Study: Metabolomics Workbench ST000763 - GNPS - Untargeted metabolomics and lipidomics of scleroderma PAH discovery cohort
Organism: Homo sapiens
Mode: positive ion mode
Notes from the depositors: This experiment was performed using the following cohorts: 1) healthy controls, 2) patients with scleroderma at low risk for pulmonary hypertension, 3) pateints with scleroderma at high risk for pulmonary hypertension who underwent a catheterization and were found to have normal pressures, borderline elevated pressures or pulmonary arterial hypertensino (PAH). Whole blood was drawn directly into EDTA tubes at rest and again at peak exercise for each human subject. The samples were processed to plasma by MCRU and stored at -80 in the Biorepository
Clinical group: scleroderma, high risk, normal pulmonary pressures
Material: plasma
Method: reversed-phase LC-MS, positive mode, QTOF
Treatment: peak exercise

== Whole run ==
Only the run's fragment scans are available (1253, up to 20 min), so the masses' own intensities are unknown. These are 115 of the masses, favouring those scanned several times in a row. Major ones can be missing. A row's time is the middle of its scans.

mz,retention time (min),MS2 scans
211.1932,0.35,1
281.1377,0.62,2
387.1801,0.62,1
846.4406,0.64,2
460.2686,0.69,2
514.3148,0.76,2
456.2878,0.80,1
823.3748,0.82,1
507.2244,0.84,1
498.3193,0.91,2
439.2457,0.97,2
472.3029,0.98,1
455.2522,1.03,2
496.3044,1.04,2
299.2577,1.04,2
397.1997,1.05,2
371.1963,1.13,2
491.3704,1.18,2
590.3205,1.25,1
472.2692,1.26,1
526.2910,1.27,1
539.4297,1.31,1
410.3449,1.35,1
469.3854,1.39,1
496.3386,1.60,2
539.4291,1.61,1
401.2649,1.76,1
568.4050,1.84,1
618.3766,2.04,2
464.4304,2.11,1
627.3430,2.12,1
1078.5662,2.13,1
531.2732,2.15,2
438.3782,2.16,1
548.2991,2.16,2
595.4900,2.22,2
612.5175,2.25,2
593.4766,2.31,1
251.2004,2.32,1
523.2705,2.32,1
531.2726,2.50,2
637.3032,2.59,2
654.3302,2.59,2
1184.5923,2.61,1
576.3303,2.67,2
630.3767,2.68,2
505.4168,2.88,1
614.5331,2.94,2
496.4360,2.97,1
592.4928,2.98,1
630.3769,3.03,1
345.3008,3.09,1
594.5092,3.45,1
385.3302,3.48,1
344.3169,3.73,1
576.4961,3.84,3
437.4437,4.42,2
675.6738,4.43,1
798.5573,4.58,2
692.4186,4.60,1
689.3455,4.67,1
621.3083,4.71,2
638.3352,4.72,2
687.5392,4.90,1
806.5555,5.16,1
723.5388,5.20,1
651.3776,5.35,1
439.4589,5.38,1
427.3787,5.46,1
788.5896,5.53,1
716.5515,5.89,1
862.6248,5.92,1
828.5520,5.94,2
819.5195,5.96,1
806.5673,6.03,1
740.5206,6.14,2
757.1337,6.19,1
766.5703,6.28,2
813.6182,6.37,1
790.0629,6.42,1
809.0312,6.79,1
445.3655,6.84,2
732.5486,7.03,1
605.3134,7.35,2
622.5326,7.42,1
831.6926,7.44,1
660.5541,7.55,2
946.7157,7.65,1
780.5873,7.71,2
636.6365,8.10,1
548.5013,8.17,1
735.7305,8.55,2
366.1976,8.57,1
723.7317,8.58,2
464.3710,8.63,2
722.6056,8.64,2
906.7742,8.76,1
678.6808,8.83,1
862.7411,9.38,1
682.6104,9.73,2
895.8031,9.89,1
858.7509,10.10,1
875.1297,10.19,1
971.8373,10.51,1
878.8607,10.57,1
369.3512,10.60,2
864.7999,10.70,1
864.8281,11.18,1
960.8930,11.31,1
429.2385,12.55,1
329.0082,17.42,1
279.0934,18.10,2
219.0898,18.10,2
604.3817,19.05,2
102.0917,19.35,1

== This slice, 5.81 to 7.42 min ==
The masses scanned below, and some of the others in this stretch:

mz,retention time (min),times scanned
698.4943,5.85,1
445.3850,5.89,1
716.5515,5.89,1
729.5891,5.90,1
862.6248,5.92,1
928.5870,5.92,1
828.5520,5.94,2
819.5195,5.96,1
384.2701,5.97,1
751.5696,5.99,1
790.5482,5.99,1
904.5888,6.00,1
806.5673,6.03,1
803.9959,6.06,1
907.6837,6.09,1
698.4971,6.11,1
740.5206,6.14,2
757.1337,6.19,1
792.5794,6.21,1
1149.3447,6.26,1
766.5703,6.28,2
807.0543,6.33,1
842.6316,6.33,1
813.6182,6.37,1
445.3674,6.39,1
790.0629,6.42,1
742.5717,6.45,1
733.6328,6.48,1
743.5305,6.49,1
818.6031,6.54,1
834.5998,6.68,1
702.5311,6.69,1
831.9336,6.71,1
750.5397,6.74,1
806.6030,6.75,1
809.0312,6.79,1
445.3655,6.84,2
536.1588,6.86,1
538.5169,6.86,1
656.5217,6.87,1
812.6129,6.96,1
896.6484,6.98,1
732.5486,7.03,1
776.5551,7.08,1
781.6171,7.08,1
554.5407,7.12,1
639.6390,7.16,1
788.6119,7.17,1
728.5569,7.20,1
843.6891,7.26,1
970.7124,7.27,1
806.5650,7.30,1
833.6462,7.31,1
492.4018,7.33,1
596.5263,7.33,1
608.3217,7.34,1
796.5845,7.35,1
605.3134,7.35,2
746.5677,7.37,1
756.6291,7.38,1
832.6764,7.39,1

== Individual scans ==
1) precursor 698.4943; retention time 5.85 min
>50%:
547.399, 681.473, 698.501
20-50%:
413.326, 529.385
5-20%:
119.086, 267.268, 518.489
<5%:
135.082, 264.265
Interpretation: Best ion formula, uncertain: C42H68NO7+. (p = 0.64).
Annotated peaks:
- 119.086 = C9H11+
- 267.268 = C18H35O+
- 413.326 = C24H45O5+
- 547.399 = C33H55O6+
- 681.473 = C42H65O7+ loss of NH3
- 698.501 = precursor
Possible structures for C42H64O7 [M+NH4]+ (probability):
- CCCCCCCCCCCCCCCCCC(=O)OCC(O)C1OC(c2ccc(C)c(C)c2)OC2COC(c3ccc(C)c(C)c3)OC21 23%
- something else 77%

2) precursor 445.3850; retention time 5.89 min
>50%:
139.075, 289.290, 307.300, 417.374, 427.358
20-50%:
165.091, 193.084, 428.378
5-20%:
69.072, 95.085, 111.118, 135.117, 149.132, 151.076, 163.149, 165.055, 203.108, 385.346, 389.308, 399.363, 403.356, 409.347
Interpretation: Small ions: 163.149 C12H19+, 135.117 C10H15+, 111.118 C8H15+, 95.085 C7H11+.

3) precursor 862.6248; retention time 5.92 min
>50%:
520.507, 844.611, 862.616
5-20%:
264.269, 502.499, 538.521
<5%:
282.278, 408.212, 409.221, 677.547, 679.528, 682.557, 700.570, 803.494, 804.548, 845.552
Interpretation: C46H88NO13+ fits the precursor's mass; [M+H]+ of C46H87NO13. Structure not assigned.
Annotated peaks:
- 264.269 = C18H34N+
- 502.499 = C34H64NO+
- 520.507 = C34H66NO2+
- 538.521 = C34H68NO3+

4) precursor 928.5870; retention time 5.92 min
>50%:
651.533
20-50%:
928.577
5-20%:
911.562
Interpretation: A weak lead: PI 40:6, C49H83O13P, [M+NH4]+. (p = 0.58).
Annotated peaks:
- 911.562 = C49H84O13P+ loss of NH3

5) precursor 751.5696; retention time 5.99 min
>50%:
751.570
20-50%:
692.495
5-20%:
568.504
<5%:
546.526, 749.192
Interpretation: Best ion formula, uncertain: C41H81N2NaO6P+.

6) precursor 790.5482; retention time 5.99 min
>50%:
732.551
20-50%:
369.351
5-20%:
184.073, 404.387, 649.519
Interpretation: Best ion formula, uncertain: C42H79NO10P+. The selected precursor is its M+2 isotope peak. (p = 0.53)

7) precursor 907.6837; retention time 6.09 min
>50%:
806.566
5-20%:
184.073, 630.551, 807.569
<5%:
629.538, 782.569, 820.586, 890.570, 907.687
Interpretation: A weak lead: Hex2Cer 36:1;O2, C48H91NO13, [M+NH4]+. (p = 0.60).
Annotated peaks:
- 806.566 = C42H80NO13+
- 907.687 = precursor

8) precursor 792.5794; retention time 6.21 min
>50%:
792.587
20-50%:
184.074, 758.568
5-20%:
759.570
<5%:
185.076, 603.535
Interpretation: Best ion formula, uncertain: C46H81NO7P+. The selected precursor is its M+2 isotope peak.

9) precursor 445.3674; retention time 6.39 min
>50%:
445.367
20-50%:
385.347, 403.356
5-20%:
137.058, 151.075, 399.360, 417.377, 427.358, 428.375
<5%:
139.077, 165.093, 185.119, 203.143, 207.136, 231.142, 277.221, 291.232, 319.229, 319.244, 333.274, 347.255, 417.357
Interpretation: Best ion formula, uncertain: C29H49O3+. A better scan would help confirm this.

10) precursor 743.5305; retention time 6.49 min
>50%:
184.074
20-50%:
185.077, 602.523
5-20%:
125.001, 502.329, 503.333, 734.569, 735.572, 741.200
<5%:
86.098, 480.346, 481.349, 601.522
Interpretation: Likely the lipid PC 32:4 (C40H72NO8P, [M+NH4]+). (p = 0.77).
Annotated peaks:
- 125.001 = C2H6O4P+
- 184.074 = C5H15NO4P+
- 502.329 = C26H49NO6P+

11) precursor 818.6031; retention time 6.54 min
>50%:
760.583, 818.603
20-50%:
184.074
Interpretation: Best ion formula, uncertain: C48H85NO7P+. A better scan would help confirm this.

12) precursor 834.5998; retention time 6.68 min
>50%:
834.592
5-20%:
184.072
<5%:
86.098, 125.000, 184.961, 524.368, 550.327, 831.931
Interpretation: Level 3: PC 40:6 | C48H84NO8P | [M+H]+.
Annotated peaks:
- 125.000 = C2H6O4P+

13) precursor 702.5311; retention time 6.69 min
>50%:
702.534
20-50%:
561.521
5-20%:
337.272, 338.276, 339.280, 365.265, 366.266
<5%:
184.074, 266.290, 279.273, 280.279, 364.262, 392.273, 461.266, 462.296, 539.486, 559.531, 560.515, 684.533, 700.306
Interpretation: Best ion formula, uncertain: C39H75NO7P+. The selected precursor is its M+2 isotope peak.

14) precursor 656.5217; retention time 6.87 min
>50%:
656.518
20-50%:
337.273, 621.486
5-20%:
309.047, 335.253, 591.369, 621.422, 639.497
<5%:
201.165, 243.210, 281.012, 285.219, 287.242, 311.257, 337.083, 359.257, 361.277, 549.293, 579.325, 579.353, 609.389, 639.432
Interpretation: Lipid: DG 18:2_20:5 (C41H66O5, [M+NH4]+). Double-bond positions are not determined.
Annotated peaks:
- 201.165 = C15H21+
- 243.210 = C18H27+
- 311.257 = C19H35O3+
- 337.273 = C21H37O3+
- 621.486 = C41H65O4+ loss of H2O + NH3
- 639.497 = C41H67O5+ loss of NH3

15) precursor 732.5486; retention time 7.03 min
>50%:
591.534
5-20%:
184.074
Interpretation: Composition C40H79NO8P+; not identified further. (p = 0.99).
Annotated peaks:
- 184.074 = C5H15NO4P+
- 591.534 = C38H71O4+

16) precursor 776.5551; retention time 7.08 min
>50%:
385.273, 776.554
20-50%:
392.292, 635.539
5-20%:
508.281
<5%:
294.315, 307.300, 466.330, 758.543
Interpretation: Tentative: PE O-40:7 (C45H78NO7P, [M+H]+). Only the total of carbons and double bonds is known.
Annotated peaks:
- 294.315 = C20H40N+
- 307.300 = C21H39O+
- 776.554 = precursor

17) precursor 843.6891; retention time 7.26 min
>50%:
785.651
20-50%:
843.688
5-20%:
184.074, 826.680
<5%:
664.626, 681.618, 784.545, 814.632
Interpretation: A weak lead: PC O-40:3, C48H92NO7P, [M+NH4]+. A better scan would help confirm this. (p = 0.59).
Annotated peaks:
- 184.074 = C5H15NO4P+
- 785.651 = C45H90N2O6P+ loss of C3H6O
- 843.688 = precursor

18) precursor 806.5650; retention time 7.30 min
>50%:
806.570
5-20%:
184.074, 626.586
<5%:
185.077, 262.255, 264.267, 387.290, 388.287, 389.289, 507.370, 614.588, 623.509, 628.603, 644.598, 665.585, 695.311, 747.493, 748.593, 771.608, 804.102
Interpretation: Ion C46H81NO8P+, likely [M+H]+ of C46H80NO8P; structure open. (p = 0.86). Likely class: Glycerophospholipids.
Annotated peaks:
- 184.074 = C5H15NO4P+
- 388.287 = C24H38NO3+
- 626.586 = C42H76NO2+
- 628.603 = C42H78NO2+
- 644.598 = C42H78NO3+
- 665.585 = C45H77O3+
- 747.493 = C43H72O8P+ loss of C3H9N
- 806.570 = precursor

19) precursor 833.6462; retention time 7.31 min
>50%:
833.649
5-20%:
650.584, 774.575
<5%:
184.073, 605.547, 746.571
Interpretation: Likely the lipid SM 42:3;O2 (C47H91N2O6P, [M+Na]+). (p = 0.82).
Annotated peaks:
- 774.575 = C44H82NNaO6P+ loss of C3H9N
- 833.649 = precursor

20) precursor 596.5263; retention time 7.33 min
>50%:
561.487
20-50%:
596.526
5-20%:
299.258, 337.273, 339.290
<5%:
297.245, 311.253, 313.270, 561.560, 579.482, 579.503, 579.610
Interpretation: Best ion formula, uncertain: C36H70NO5+.
Annotated peaks:
- 299.258 = C18H35O3+
- 337.273 = C21H37O3+
- 339.290 = C21H39O3+
- 561.487 = C36H65O4+ loss of H2O + NH3
- 579.503 = C36H67O5+ loss of NH3
- 596.526 = precursor

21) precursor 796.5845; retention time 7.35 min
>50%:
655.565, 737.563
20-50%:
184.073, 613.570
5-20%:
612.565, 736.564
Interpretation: Best ion formula, uncertain: C45H83NO8P+. (p = 0.87).
Annotated peaks:
- 184.073 = C5H15NO4P+
- 613.570 = C38H78O3P+
- 655.565 = C43H75O4+
- 736.564 = C43H79NO6P+ loss of C2H4O2

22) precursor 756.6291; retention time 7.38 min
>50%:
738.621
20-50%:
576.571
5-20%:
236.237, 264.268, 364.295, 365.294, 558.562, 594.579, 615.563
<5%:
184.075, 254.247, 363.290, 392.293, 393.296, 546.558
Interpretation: Composition C44H86NO8+; not identified further.

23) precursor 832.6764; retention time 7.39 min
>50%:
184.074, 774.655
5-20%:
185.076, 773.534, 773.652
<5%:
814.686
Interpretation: Level 3: PC 39:0 | C47H94NO8P | [M+H]+. Only the total of carbons and double bonds is known.
Annotated peaks:
- 184.074 = C5H15NO4P+

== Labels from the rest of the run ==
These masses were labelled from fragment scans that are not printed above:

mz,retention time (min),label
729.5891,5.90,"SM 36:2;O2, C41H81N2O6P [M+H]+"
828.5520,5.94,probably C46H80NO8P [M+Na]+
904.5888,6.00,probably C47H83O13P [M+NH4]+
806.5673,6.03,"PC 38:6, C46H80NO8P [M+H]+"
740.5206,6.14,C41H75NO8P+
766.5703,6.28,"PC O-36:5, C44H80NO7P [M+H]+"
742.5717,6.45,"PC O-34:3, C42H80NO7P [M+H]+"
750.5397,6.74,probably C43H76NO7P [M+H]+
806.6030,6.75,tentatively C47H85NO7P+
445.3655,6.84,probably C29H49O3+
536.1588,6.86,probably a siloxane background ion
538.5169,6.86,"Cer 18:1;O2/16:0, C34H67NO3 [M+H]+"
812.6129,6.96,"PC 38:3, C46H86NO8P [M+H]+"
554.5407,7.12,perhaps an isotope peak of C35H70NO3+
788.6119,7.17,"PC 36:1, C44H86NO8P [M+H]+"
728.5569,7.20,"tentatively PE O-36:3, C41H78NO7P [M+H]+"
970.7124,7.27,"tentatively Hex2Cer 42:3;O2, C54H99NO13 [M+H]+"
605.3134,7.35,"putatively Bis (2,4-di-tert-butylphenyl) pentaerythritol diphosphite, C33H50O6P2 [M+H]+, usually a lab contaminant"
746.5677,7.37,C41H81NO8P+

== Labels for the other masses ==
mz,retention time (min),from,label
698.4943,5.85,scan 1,tentatively C42H68NO7+
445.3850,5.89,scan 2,unassigned
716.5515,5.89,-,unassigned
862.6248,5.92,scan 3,probably C46H87NO13 [M+H]+
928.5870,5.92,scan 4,"tentatively PI 40:6, C49H83O13P [M+NH4]+"
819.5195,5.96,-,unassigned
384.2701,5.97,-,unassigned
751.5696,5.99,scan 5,tentatively C41H81N2NaO6P+
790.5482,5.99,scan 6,perhaps an isotope peak of C42H79NO10P+
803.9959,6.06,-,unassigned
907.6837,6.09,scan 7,"tentatively Hex2Cer 36:1;O2, C48H91NO13 [M+NH4]+"
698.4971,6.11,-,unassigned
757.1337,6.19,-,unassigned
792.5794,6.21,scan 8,perhaps an isotope peak of C46H81NO7P+
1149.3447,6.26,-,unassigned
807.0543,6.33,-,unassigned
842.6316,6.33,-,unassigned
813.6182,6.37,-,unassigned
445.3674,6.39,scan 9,tentatively C29H49O3+
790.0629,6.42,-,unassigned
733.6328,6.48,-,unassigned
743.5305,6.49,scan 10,"likely PC 32:4, C40H72NO8P [M+NH4]+"
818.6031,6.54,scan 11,tentatively C48H85NO7P+
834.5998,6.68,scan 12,"PC 40:6, C48H84NO8P [M+H]+"
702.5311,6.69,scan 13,perhaps an isotope peak of C39H75NO7P+
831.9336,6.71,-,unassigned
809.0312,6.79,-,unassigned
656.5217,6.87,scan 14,"DG 18:2_20:5, C41H66O5 [M+NH4]+"
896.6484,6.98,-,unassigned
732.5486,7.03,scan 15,C40H79NO8P+
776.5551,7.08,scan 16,"tentatively PE O-40:7 or an isomer, C45H78NO7P [M+H]+"
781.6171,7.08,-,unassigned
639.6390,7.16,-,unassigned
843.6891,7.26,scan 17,"tentatively PC O-40:3, C48H92NO7P [M+NH4]+"
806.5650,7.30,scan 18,probably C46H80NO8P [M+H]+
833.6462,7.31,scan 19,"likely SM 42:3;O2, C47H91N2O6P [M+Na]+"
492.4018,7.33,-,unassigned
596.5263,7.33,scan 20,tentatively C36H70NO5+
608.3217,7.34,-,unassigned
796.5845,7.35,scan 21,tentatively C45H83NO8P+
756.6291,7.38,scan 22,probably C44H86NO8+
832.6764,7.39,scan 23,"PC 39:0, C47H94NO8P [M+H]+"